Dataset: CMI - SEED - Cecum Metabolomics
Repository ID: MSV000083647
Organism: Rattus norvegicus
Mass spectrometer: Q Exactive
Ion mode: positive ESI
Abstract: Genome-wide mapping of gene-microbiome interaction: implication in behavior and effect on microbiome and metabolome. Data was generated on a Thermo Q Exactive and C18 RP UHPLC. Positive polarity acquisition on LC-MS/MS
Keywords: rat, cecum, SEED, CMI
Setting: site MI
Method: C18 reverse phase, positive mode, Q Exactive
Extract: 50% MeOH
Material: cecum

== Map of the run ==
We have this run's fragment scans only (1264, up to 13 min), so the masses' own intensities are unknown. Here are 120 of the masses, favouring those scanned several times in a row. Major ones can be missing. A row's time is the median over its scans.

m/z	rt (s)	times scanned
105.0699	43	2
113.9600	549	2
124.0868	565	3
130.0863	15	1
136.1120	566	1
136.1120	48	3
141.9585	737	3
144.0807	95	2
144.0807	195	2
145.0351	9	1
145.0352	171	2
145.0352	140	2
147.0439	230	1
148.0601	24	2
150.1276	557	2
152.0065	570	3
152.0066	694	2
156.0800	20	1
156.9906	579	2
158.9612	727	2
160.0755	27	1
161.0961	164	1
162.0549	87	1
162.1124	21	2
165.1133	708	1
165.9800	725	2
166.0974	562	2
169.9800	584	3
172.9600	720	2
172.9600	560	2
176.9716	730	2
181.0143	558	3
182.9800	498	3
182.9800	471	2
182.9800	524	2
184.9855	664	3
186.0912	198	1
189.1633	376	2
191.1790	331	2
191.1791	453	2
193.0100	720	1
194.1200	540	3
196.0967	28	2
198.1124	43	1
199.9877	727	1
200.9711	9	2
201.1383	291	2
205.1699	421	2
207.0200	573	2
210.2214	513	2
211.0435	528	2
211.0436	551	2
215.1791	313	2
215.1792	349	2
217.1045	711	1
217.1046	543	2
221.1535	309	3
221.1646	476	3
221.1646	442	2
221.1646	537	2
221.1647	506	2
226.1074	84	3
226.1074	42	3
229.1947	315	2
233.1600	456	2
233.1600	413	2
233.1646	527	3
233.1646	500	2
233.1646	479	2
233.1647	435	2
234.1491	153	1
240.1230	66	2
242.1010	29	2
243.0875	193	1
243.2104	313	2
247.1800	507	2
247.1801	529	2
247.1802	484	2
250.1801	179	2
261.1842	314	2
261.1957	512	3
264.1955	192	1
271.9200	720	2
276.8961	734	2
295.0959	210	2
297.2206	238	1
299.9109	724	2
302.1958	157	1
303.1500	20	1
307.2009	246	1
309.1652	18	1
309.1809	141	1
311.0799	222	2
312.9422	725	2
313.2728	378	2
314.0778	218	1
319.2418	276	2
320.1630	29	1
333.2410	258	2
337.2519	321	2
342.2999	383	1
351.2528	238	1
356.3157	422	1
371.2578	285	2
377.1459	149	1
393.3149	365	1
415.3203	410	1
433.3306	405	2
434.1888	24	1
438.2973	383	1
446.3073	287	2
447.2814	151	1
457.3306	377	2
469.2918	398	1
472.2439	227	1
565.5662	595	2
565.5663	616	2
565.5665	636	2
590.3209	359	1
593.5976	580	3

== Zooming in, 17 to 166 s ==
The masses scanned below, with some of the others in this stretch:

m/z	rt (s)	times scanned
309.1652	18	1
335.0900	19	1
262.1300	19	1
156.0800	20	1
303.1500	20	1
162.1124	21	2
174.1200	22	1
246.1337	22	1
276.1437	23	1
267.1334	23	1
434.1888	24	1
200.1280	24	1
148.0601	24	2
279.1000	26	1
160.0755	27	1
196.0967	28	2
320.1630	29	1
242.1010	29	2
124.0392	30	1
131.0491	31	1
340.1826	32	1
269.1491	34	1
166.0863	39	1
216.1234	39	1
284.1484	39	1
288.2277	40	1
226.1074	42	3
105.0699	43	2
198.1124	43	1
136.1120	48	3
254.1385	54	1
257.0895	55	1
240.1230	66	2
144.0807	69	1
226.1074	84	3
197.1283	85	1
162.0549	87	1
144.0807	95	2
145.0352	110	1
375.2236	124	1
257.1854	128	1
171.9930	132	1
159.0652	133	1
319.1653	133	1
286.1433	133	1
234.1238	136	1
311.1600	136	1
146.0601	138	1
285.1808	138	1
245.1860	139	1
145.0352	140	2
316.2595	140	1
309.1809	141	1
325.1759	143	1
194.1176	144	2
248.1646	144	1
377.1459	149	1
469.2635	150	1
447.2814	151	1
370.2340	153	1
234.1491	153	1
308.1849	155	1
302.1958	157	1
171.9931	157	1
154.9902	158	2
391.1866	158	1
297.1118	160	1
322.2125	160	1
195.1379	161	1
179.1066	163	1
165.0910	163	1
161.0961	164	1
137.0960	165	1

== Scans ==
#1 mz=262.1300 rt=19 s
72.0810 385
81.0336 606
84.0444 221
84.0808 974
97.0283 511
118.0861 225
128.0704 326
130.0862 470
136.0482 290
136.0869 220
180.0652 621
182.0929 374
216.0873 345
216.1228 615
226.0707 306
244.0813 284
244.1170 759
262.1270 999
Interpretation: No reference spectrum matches. Formula: undetermined. Mass differences fit C2H6O to 216.0873. Fragments with one fitting formula: 136.0869 C7H10N3+, 130.0862 C6H12NO2+, 128.0704 C6H10NO2+, 118.0861 C5H12NO2+, 97.0283 C5H5O2+, 84.0808 C5H10N+, 84.0444 C4H6NO+, 81.0336 C5H5O+, 72.0810 C4H10N+.

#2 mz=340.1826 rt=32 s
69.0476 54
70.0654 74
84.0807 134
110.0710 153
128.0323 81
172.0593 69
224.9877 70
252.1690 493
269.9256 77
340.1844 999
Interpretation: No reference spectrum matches. Formula: undetermined. Fragments with one fitting formula: 110.0710 C5H8N3+, 84.0807 C5H10N+, 70.0654 C4H8N+.

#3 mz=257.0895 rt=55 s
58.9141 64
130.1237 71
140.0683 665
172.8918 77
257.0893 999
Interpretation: Ion formula probably C12H14N2NaO3+.

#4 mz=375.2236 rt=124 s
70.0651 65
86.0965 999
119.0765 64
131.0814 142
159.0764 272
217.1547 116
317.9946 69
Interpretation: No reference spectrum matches. Formula candidates: C16H31N4O6+, score 0.81. If right, neutral C16H30N4O6, [M+H]+. Assuming C16H31N4O6+: peaks explained: 217.1547 C10H21N2O3+, 159.0764 C6H11N2O3+, 131.0814 C5H11N2O2+, 86.0965 C5H12N+, 70.0651 C4H8N+.

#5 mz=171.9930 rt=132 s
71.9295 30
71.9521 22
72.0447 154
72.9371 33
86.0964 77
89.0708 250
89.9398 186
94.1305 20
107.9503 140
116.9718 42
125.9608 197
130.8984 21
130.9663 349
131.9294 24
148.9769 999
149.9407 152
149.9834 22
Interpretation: Reads as inorganic or metal-containing ion.

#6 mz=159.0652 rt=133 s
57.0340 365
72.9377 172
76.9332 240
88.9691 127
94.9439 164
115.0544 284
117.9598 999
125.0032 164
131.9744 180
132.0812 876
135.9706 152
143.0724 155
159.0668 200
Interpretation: Reads as inorganic or metal-containing ion. This scan alone may not settle the call.

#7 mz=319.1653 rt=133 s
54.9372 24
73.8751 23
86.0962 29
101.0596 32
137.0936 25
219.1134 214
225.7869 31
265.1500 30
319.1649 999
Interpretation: Ion formula probably C17H23N2O4+. This scan alone may not settle the call.
Peaks: 86.0962: C5H12N+ | 101.0596: C5H9O2+ | 219.1134: C12H15N2O2+ | 319.1649: C17H23N2O4+ precursor

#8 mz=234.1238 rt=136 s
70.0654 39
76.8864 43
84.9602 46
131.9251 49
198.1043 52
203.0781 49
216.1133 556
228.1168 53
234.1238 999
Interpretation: Likely formula C12H15N3O2 ([M+H]+, ion C12H16N3O2+). This scan alone may not settle the call.
Peaks: 70.0654: C4H8N+ | 216.1133: C12H14N3O+ (loss of H2O) | 234.1238: C12H16N3O2+ precursor

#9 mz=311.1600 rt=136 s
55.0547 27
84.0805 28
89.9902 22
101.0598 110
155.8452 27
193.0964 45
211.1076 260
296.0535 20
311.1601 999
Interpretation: Ion formula probably C15H23N2O5+. This scan alone may not settle the call.
Peaks: 55.0547: C4H7+ | 84.0805: C5H10N+ | 101.0598: C5H9O2+ | 193.0964: C10H13N2O2+ | 211.1076: C10H15N2O3+ | 311.1601: C15H23N2O5+ precursor

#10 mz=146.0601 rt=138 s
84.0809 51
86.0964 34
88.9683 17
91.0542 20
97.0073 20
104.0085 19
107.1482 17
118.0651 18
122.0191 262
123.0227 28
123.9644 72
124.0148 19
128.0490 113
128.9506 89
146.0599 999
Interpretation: The ion is C9H8NO+.

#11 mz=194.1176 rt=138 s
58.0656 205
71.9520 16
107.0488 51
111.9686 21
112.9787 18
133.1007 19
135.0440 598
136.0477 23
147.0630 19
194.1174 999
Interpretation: [M]+ of C11H16NO2; best candidate, uncertain: (4-carboxyphenyl)methyl-trimethylazanium, C[N+](C)(C)Cc1ccc(C(=O)O)cc1.
Structure candidates for C11H16NO2 [M]+, most likely first: 58% (4-carboxyphenyl)methyl-trimethylazanium, C[N+](C)(C)Cc1ccc(C(=O)O)cc1 | 6% (3-carboxyphenyl)methyl-trimethylazanium, C[N+](C)(C)Cc1cccc(C(=O)O)c1 | 36% something else
Peaks: 58.0656: C3H8N+ | 107.0488: C7H7O+ (loss of C4H9NO) | 135.0440: C8H7O2+ (loss of C3H9N) | 194.1174: C11H16NO2+ precursor

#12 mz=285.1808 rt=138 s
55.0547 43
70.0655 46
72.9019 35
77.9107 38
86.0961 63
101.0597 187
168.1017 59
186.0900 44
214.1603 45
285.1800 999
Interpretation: Likely formula C14H24N2O4 ([M+H]+, ion C14H25N2O4+). This scan alone may not settle the call.
Peaks: 55.0547: C4H7+ | 70.0655: C4H8N+ | 86.0961: C5H12N+ | 101.0597: C5H9O2+ | 168.1017: C9H14NO2+ | 285.1800: C14H25N2O4+ precursor

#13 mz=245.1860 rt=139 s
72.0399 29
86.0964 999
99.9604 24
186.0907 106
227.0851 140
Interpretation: Likely formula C12H24N2O3 ([M+H]+, ion C12H25N2O3+). Class: Carboxylic acids and derivatives.
Peaks: 86.0964: C5H12N+

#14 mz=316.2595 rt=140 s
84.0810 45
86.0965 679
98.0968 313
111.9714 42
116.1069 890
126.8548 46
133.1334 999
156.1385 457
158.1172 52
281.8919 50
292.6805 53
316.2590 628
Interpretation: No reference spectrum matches. Formula candidates: C16H34N3O3+, score 0.71. If right, neutral C16H33N3O3, [M+H]+. Assuming C16H34N3O3+: assigned ions: 158.1172 C8H16NO2+, 156.1385 C9H18NO+, 133.1334 C6H17N2O+, 116.1069 C6H14NO+, 98.0968 C6H12N+, 86.0965 C5H12N+, 84.0810 C5H10N+.

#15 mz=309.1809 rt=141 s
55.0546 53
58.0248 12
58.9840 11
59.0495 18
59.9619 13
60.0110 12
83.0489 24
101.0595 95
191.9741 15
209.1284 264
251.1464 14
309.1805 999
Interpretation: Ion formula probably C16H25N2O4+.
Peaks: 55.0546: C4H7+ | 59.0495: C3H7O+ | 83.0489: C5H7O+ | 101.0595: C5H9O2+ | 209.1284: C11H17N2O2+ | 309.1805: C16H25N2O4+ precursor

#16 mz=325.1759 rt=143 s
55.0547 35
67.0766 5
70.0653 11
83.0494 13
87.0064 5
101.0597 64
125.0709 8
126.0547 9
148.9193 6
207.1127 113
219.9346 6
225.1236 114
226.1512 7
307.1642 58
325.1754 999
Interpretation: Ion formula probably C16H25N2O5+. This scan alone may not settle the call.
Peaks: 55.0547: C4H7+ | 70.0653: C4H8N+ | 83.0494: C5H7O+ | 101.0597: C5H9O2+ | 125.0709: C6H9N2O+ | 126.0547: C6H8NO2+ | 207.1127: C11H15N2O2+ | 225.1236: C11H17N2O3+ | 307.1642: C16H23N2O4+ (loss of H2O) | 325.1754: C16H25N2O5+ precursor

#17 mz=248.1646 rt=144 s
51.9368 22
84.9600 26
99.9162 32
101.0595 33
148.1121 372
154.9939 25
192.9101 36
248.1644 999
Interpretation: The ion is C15H22NO2+. This scan alone may not settle the call.
Peaks: 101.0595: C5H9O2+ | 148.1121: C10H14N+ | 248.1644: C15H22NO2+ precursor

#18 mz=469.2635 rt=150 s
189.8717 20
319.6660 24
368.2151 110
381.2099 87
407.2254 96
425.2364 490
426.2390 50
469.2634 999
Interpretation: Likely formula C20H38N4O7 ([M+Na]+, ion C20H38N4NaO7+). Another ion of the same compound would help confirm this.
Peaks: 368.2151: C16H31N3NaO5+ | 381.2099: C16H30N4NaO5+ (loss of C4H8O2) | 407.2254: C18H32N4NaO5+ (loss of C2H6O2) | 425.2364: C18H34N4NaO6+ (loss of C2H4O) | 469.2634: C20H38N4NaO7+ precursor

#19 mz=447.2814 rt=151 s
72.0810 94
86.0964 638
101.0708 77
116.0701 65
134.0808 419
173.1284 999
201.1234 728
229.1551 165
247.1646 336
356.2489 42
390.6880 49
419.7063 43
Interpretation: Appears at about the same time as scan 18, and the two masses fit one molecule, C20H38N4O7, as [M+Na]+ there and [M+H]+ here. So this ion is probably C20H39N4O7+.
Peaks: 72.0810: C4H10N+ | 86.0964: C5H12N+ | 101.0708: C4H9N2O+ | 116.0701: C5H10NO2+ | 134.0808: C5H12NO3+ | 173.1284: C8H17N2O2+ | 201.1234: C9H17N2O3+ | 229.1551: C11H21N2O3+ | 247.1646: C11H23N2O4+

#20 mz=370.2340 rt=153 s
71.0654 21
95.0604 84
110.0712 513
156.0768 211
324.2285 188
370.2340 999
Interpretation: Ion formula probably C18H32N3O5+. Class: Carboxylic acids and derivatives.
Peaks: 95.0604: C5H7N2+ | 110.0712: C5H8N3+ | 156.0768: C6H10N3O2+ | 324.2285: C17H30N3O3+ (loss of CH2O2) | 370.2340: C18H32N3O5+ precursor

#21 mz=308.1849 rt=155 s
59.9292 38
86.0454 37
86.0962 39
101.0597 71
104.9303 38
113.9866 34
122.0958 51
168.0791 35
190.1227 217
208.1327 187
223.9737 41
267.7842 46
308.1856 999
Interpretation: Likely formula C17H25NO4 ([M+H]+, ion C17H26NO4+).
Peaks: 86.0962: C5H12N+ | 101.0597: C5H9O2+ | 122.0958: C8H12N+ | 190.1227: C12H16NO+ | 208.1327: C12H18NO2+ | 308.1856: C17H26NO4+ precursor

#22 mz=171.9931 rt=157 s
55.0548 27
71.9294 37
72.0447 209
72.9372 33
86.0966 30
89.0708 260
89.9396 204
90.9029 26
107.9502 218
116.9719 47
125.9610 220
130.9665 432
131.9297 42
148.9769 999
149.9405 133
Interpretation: Reads as inorganic or metal-containing ion.

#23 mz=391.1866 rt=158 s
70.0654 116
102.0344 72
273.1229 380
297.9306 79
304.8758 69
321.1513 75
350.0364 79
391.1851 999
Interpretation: Ion formula probably C20H27N2O6+. This scan alone may not settle the call.
Peaks: 70.0654: C4H8N+ | 102.0344: C7H4N+ | 273.1229: C15H17N2O3+ | 391.1851: C20H27N2O6+ precursor

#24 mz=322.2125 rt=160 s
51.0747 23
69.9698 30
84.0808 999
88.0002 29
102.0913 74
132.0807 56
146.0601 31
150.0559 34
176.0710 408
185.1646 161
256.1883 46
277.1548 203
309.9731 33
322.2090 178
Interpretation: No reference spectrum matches. Formula candidates: C17H28N3O3+, score 0.86. If right, neutral C17H27N3O3, [M+H]+. Assuming C17H28N3O3+: peaks explained: 277.1548 C15H21N2O3+, 185.1646 C10H21N2O+, 176.0710 C10H10NO2+, 132.0807 C9H10N+, 102.0913 C5H12NO+, 84.0808 C5H10N+. Mass differences fit C2H7N to 277.1548.

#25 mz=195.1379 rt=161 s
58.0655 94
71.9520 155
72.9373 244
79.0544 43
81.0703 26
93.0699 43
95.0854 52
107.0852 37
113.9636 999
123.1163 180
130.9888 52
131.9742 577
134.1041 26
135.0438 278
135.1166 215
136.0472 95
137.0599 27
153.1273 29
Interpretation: Likely formula C12H18O2 ([M+H]+, ion C12H19O2+). Some main peaks are unassigned, so the spectrum may be mixed.

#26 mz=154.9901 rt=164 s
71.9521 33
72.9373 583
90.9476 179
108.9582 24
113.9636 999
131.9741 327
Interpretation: Reads as inorganic or metal-containing ion.

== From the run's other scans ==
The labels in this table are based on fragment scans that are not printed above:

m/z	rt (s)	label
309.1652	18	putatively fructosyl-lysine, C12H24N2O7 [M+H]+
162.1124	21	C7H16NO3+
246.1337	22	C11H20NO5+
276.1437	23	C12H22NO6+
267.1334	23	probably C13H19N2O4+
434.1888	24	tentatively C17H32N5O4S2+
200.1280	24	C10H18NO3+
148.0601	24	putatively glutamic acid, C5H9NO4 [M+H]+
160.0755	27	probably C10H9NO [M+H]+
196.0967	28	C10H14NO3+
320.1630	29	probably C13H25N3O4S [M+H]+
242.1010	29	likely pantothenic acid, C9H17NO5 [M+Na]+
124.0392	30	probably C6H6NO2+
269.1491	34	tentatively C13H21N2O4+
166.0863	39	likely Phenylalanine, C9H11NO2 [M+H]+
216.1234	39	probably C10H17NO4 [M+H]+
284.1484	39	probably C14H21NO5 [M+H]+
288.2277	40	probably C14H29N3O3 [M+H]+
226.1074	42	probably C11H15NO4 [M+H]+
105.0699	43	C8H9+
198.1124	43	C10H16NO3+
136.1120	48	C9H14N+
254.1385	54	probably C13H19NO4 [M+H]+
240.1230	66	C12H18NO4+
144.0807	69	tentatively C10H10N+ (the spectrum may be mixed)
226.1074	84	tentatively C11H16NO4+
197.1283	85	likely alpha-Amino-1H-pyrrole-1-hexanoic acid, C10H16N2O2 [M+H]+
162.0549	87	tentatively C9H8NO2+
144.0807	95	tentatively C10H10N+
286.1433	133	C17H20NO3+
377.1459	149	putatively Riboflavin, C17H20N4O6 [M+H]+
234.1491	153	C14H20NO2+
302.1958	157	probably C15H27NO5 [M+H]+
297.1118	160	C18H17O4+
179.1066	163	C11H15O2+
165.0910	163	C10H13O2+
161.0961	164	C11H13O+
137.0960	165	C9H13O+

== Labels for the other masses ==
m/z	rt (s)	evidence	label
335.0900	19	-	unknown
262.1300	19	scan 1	unknown
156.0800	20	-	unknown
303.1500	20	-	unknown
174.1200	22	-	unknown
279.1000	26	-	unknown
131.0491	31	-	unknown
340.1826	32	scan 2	unknown
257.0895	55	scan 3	tentatively C12H14N2NaO3+
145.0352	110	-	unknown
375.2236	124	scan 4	unknown
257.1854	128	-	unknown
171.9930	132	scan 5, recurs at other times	probably an inorganic or metal-containing ion (perhaps background, or a peak's tail)
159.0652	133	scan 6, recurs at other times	probably an inorganic or metal-containing ion (perhaps background, or a peak's tail)
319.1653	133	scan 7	tentatively C17H23N2O4+
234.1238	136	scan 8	probably C12H15N3O2 [M+H]+
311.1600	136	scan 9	tentatively C15H23N2O5+
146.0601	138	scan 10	probably C9H8NO+
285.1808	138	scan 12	probably C14H24N2O4 [M+H]+
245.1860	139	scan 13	probably C12H24N2O3 [M+H]+
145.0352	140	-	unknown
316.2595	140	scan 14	unknown
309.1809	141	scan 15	tentatively C16H25N2O4+
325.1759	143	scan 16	tentatively C16H25N2O5+
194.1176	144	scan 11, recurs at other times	tentatively (4-carboxyphenyl)methyl-trimethylazanium, C11H16NO2 [M]+, usually a lab contaminant (perhaps background, or a peak's tail)
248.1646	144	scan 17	probably C15H22NO2+
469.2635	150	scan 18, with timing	probably [M+Na]+ of the molecule that gives 447.2814 (C20H38N4O7)
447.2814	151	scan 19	probably C20H38N4O7 [M+H]+
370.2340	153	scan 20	tentatively C18H32N3O5+
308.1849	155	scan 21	probably C17H25NO4 [M+H]+
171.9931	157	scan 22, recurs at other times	probably an inorganic or metal-containing ion (perhaps background, or a peak's tail)
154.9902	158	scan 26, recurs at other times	probably an inorganic or metal-containing ion (perhaps background, or a peak's tail)
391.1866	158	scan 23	tentatively C20H27N2O6+
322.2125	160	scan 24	unknown
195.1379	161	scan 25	probably C12H18O2 [M+H]+ (the spectrum may be mixed)

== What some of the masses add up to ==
- At 151 s, 2 masses probably come from one molecule, C20H38N4O7: 447.2814 [M+H]+ and 469.2635 [M+Na]+.